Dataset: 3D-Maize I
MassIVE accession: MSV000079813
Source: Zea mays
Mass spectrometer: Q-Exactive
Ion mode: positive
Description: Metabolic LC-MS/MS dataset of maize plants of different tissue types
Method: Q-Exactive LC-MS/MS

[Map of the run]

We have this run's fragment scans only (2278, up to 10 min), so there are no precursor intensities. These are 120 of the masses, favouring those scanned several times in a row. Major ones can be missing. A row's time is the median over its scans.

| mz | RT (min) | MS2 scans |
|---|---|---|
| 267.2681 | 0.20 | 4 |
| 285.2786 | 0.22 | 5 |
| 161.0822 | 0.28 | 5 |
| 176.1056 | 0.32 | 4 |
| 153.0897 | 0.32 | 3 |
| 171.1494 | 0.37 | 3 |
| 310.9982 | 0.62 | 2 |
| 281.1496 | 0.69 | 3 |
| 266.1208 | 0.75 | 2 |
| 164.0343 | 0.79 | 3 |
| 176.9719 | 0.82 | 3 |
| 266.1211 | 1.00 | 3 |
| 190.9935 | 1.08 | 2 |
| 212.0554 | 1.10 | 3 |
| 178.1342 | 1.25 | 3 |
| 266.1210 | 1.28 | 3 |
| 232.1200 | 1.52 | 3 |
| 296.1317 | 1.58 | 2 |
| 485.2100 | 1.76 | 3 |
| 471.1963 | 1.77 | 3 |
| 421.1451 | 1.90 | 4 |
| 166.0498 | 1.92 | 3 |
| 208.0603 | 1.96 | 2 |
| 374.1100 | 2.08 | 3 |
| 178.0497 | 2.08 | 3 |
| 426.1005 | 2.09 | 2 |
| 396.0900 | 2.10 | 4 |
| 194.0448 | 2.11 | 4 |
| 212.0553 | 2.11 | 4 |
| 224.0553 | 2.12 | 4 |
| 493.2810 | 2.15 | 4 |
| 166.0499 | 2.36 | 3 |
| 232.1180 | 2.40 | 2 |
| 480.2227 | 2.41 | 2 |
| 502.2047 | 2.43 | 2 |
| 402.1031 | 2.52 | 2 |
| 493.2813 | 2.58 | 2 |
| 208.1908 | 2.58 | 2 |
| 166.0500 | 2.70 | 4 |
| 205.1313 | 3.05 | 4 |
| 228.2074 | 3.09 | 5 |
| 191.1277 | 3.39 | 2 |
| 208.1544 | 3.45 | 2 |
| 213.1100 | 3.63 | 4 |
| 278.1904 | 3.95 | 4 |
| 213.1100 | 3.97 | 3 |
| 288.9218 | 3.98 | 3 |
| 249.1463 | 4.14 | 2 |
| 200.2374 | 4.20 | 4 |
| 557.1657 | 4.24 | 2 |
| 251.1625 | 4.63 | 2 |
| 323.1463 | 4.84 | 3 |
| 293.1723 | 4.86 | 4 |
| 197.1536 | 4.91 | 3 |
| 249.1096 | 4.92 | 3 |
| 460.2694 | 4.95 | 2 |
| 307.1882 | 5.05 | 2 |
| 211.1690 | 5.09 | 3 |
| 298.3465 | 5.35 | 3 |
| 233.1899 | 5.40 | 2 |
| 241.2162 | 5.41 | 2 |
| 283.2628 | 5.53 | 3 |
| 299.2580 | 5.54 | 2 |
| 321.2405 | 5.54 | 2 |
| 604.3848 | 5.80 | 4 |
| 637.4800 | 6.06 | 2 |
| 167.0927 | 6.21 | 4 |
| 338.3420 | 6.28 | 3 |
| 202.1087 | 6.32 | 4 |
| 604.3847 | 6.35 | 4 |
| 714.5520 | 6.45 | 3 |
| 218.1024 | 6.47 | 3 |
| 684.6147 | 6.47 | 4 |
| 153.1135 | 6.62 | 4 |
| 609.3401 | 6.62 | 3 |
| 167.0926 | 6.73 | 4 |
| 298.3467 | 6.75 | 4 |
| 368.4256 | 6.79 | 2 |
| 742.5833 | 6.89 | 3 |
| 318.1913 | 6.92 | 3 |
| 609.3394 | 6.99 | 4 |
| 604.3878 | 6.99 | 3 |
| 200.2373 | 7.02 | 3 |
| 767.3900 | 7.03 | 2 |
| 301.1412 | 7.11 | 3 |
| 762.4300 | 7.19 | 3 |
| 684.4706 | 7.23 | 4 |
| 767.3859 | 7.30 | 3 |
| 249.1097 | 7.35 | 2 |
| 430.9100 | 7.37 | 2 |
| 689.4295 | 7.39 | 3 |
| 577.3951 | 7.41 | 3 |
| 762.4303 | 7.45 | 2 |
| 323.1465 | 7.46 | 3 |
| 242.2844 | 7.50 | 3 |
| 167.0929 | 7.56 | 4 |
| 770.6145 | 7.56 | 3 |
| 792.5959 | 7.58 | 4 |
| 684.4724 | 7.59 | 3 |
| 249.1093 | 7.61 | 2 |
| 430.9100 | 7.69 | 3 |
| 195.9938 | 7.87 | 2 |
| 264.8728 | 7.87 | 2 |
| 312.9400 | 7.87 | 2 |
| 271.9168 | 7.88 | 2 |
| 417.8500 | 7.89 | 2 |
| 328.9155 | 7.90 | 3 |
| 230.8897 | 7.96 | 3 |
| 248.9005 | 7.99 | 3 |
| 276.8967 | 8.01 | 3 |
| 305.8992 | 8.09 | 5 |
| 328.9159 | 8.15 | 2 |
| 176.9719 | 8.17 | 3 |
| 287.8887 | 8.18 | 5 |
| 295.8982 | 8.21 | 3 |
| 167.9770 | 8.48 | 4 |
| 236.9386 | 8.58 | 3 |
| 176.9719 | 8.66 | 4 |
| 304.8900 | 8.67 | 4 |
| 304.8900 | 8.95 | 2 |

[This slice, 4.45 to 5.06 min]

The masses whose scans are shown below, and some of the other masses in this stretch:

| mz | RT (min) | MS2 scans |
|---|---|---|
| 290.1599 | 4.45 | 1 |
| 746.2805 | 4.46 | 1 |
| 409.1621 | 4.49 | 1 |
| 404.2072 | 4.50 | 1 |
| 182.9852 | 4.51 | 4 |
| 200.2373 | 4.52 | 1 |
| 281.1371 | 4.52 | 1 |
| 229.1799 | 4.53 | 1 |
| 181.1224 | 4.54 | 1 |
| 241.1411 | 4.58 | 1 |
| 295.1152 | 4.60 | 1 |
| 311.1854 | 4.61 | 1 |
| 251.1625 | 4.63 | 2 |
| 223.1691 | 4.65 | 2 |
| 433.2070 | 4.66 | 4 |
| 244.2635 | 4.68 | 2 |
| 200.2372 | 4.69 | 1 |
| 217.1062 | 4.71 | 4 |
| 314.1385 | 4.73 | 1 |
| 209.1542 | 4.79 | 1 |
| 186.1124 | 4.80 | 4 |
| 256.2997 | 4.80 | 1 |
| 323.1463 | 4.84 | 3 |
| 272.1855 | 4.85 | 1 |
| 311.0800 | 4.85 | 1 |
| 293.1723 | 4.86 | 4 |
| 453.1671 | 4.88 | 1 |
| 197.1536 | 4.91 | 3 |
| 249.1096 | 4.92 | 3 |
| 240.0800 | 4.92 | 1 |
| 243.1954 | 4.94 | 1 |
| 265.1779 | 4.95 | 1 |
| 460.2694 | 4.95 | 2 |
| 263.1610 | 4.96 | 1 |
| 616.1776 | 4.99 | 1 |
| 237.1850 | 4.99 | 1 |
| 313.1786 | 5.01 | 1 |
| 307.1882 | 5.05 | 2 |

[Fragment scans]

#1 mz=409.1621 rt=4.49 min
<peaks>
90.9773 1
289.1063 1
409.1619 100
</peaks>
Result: Ion C22H26NaO6+, likely [M+Na]+ of C22H26O6; structure open. Another ion of the same compound would help confirm this. (p = 0.91).
Peak formulas, by exact mass: 289.1063 C14H18NaO5+; 409.1619 C22H26NaO6+ precursor

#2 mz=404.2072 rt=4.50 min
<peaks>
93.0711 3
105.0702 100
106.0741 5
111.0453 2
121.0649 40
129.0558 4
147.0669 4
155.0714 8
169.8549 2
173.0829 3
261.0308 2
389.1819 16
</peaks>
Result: Appears at about the same time as scan 1, and the two masses fit one molecule, C22H26O6, as [M+Na]+ there and [M+NH4]+ here. That would make the ion C22H30NO6+.
Ranked candidates for C22H26O6 [M+NH4]+: Cc1ccc(C2OC3COC(c4ccc(C)cc4)OC3C(C(O)CO)O2)cc1: 47%; Cc1ccc(C2OCC(C(O)C(O)C3COC(c4ccc(C)cc4)O3)O2)cc1: 9%; Cc1ccccc1C1OC2COC(c3ccccc3C)OC2C(C(O)CO)O1: 4%; Cc1ccc(C2OCC(C3OC(c4ccc(C)cc4)OC3C(O)CO)O2)cc1: 3%; none of these: 37%
Peak formulas, by exact mass: 105.0702 C8H9+; 121.0649 C8H9O+; 155.0714 C8H11O3+

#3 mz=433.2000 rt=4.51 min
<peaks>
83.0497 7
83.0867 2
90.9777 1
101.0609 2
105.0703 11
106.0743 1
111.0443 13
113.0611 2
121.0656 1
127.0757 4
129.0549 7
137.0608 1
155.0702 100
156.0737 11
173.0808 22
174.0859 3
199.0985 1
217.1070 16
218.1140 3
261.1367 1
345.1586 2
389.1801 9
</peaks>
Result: Low-mass fragments fit 129.0549 C6H9O3+, 111.0443 C6H7O2+, 105.0703 C8H9+, 83.0497 C5H7O+. No confident formula. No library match.

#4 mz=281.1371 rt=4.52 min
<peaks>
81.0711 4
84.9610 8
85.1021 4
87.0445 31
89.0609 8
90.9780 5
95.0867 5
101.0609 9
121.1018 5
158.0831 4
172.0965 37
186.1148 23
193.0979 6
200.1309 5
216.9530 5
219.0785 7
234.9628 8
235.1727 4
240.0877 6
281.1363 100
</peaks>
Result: Low-mass fragments fit 121.1018 C9H13+, 87.0445 C4H7O2+, 85.1021 C6H13+. No confident formula. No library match.

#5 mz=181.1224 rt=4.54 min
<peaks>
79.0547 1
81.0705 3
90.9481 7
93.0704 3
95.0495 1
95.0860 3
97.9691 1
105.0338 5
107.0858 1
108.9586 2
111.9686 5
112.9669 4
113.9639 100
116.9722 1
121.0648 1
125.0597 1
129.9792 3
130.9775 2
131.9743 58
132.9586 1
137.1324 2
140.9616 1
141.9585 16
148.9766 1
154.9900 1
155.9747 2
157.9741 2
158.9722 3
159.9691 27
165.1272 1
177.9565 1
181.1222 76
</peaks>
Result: Ion formula C11H17O2+; adduct and structure open. A better scan would help confirm this. Much of the strong signal is not assigned to this ion.

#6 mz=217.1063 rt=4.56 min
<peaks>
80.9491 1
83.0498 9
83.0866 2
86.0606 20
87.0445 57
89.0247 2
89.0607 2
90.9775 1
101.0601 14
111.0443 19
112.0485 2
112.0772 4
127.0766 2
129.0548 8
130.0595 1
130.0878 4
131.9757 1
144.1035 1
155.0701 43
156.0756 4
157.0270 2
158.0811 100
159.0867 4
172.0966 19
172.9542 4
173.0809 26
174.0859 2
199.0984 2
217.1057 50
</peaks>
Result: Ion formula probably C9H14N4NaO+. The call may need more than this one scan.

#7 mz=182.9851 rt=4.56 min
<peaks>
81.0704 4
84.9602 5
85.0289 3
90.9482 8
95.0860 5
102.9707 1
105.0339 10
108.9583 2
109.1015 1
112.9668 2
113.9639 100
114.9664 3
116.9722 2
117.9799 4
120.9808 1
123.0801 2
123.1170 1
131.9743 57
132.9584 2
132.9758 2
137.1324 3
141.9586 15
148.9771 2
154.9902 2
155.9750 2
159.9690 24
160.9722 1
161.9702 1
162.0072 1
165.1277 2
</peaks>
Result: Likely inorganic or metal-containing ion. (p = 0.80)

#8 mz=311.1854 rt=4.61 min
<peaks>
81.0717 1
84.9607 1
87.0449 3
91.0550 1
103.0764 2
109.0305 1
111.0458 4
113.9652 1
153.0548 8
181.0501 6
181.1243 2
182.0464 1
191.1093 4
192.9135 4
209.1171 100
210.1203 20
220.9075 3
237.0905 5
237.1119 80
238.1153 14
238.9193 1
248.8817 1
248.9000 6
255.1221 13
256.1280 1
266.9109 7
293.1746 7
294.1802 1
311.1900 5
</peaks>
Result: Ion formula probably C17H27O5+. A better scan would help confirm this.

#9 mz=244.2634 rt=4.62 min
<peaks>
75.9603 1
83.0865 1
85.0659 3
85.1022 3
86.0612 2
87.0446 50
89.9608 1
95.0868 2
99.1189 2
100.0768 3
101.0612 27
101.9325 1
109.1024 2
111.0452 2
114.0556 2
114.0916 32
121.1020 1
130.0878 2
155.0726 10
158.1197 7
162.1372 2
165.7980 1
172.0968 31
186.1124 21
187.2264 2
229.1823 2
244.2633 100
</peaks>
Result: No confident formula. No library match.

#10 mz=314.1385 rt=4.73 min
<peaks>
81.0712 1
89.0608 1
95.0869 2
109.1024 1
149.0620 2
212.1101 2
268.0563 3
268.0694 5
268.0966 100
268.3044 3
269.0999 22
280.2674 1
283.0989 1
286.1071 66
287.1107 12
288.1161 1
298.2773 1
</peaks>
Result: Ion formula probably C18H20NO4+.

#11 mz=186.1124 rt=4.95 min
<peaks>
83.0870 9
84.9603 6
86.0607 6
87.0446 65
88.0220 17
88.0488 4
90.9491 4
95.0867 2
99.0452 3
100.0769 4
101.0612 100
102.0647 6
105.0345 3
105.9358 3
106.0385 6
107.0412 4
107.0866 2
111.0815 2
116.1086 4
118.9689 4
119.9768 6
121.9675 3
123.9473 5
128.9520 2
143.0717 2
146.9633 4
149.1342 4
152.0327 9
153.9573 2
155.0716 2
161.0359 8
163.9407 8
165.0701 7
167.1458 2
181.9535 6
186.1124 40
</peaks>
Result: Ion formula C9H16NO3+; adduct and structure open.

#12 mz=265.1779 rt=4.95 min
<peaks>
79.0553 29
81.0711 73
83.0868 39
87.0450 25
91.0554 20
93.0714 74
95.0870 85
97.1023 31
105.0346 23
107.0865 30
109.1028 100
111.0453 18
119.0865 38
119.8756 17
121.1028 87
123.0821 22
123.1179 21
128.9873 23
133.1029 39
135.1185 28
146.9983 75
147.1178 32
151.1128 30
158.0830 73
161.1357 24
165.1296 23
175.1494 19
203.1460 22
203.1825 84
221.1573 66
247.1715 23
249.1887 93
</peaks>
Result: Low-mass fragments fit 123.1179 C9H15+, 87.0450 C4H7O2+. No confident formula. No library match.

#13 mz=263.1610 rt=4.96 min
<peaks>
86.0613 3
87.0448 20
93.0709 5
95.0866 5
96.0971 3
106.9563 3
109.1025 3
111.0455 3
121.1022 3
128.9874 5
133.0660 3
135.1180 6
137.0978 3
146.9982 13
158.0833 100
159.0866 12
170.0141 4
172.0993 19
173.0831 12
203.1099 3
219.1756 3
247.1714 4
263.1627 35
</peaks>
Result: Ion formula probably C11H23N2O5+. A better scan would help confirm this.

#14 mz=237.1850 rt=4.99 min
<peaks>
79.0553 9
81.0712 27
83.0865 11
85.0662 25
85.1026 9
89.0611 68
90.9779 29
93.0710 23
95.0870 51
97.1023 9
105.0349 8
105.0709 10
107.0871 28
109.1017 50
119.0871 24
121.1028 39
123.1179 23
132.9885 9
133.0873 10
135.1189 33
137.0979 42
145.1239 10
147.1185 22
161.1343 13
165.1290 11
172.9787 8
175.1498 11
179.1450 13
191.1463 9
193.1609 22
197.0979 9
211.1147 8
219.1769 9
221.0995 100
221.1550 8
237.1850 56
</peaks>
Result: Ion C15H25O2+, likely [M+H]+ of C15H24O2; structure open.

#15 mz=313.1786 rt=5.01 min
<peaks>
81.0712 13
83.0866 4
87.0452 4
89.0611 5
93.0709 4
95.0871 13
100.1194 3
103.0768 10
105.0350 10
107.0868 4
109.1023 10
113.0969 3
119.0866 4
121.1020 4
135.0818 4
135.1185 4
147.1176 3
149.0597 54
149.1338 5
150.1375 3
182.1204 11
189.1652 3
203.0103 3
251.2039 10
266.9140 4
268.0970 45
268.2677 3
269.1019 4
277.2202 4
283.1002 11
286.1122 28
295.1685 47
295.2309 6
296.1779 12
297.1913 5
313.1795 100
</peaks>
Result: Ion formula probably C18H26NaO3+. Another ion of the same compound would help confirm this.

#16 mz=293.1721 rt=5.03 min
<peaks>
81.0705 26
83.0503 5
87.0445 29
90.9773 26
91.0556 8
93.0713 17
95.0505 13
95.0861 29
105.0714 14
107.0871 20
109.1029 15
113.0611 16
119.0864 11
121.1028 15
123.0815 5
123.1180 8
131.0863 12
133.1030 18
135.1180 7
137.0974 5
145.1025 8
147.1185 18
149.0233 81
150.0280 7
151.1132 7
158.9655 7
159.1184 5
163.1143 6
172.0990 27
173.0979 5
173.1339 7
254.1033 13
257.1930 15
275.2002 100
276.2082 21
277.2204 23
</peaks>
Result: Low-mass fragments fit 135.1180 C10H15+, 123.1180 C9H15+, 123.0815 C8H11O+, 95.0861 C7H11+, 87.0445 C4H7O2+, 81.0705 C6H9+. No confident formula. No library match.

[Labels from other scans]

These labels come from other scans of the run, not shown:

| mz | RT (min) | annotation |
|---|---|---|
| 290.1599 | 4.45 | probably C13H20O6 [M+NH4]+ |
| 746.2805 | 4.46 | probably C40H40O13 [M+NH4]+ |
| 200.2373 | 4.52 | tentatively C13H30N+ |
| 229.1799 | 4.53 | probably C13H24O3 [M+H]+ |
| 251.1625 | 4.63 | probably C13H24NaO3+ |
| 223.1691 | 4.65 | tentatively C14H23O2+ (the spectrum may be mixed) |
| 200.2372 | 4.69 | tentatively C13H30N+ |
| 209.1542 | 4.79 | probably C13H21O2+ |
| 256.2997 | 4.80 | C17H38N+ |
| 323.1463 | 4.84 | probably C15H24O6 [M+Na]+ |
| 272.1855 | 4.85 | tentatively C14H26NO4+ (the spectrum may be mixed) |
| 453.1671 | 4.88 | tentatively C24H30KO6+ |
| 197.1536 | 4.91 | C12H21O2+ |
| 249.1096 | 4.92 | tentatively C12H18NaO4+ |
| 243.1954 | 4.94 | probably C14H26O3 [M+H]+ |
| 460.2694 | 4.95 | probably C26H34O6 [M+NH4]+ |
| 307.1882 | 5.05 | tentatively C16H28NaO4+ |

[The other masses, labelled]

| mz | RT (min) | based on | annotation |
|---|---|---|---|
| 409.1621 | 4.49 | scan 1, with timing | probably [M+Na]+ of the molecule that gives 404.2072 (C22H26O6) |
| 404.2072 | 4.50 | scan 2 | probably C22H26O6 [M+NH4]+ |
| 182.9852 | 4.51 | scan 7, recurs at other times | probably an inorganic or metal-containing ion (perhaps background, or a peak's tail) |
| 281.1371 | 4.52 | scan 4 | unlabelled |
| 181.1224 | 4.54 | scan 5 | probably C11H17O2+ (the spectrum may be mixed) |
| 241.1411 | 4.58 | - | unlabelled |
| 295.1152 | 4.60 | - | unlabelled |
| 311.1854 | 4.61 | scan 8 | tentatively C17H27O5+ |
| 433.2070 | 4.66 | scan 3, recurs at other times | unlabelled (perhaps background, or a peak's tail) |
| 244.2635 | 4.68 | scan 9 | unlabelled |
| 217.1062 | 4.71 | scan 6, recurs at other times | tentatively C9H14N4NaO+ (perhaps background, or a peak's tail) |
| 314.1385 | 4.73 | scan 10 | tentatively C18H20NO4+ |
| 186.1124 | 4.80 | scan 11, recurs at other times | probably C9H16NO3+ (perhaps background, or a peak's tail) |
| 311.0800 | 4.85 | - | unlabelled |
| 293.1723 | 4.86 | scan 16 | unlabelled |
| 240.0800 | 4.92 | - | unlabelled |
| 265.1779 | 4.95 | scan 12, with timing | probably [M+Na]+ of the molecule that gives 243.1954 (C14H26O3) |
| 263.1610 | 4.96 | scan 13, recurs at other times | tentatively C11H23N2O5+ (perhaps background, or a peak's tail) |
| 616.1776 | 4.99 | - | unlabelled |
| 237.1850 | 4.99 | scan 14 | probably C15H24O2 [M+H]+ |
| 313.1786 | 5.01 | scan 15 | tentatively C18H26NaO3+ |

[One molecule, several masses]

- At 4.50 min, 2 masses probably come from one molecule, C22H26O6: 404.2072 [M+NH4]+ and 409.1621 [M+Na]+.
- At 4.94 min, 2 masses probably come from one molecule, C14H26O3: 243.1954 [M+H]+ and 265.1779 [M+Na]+.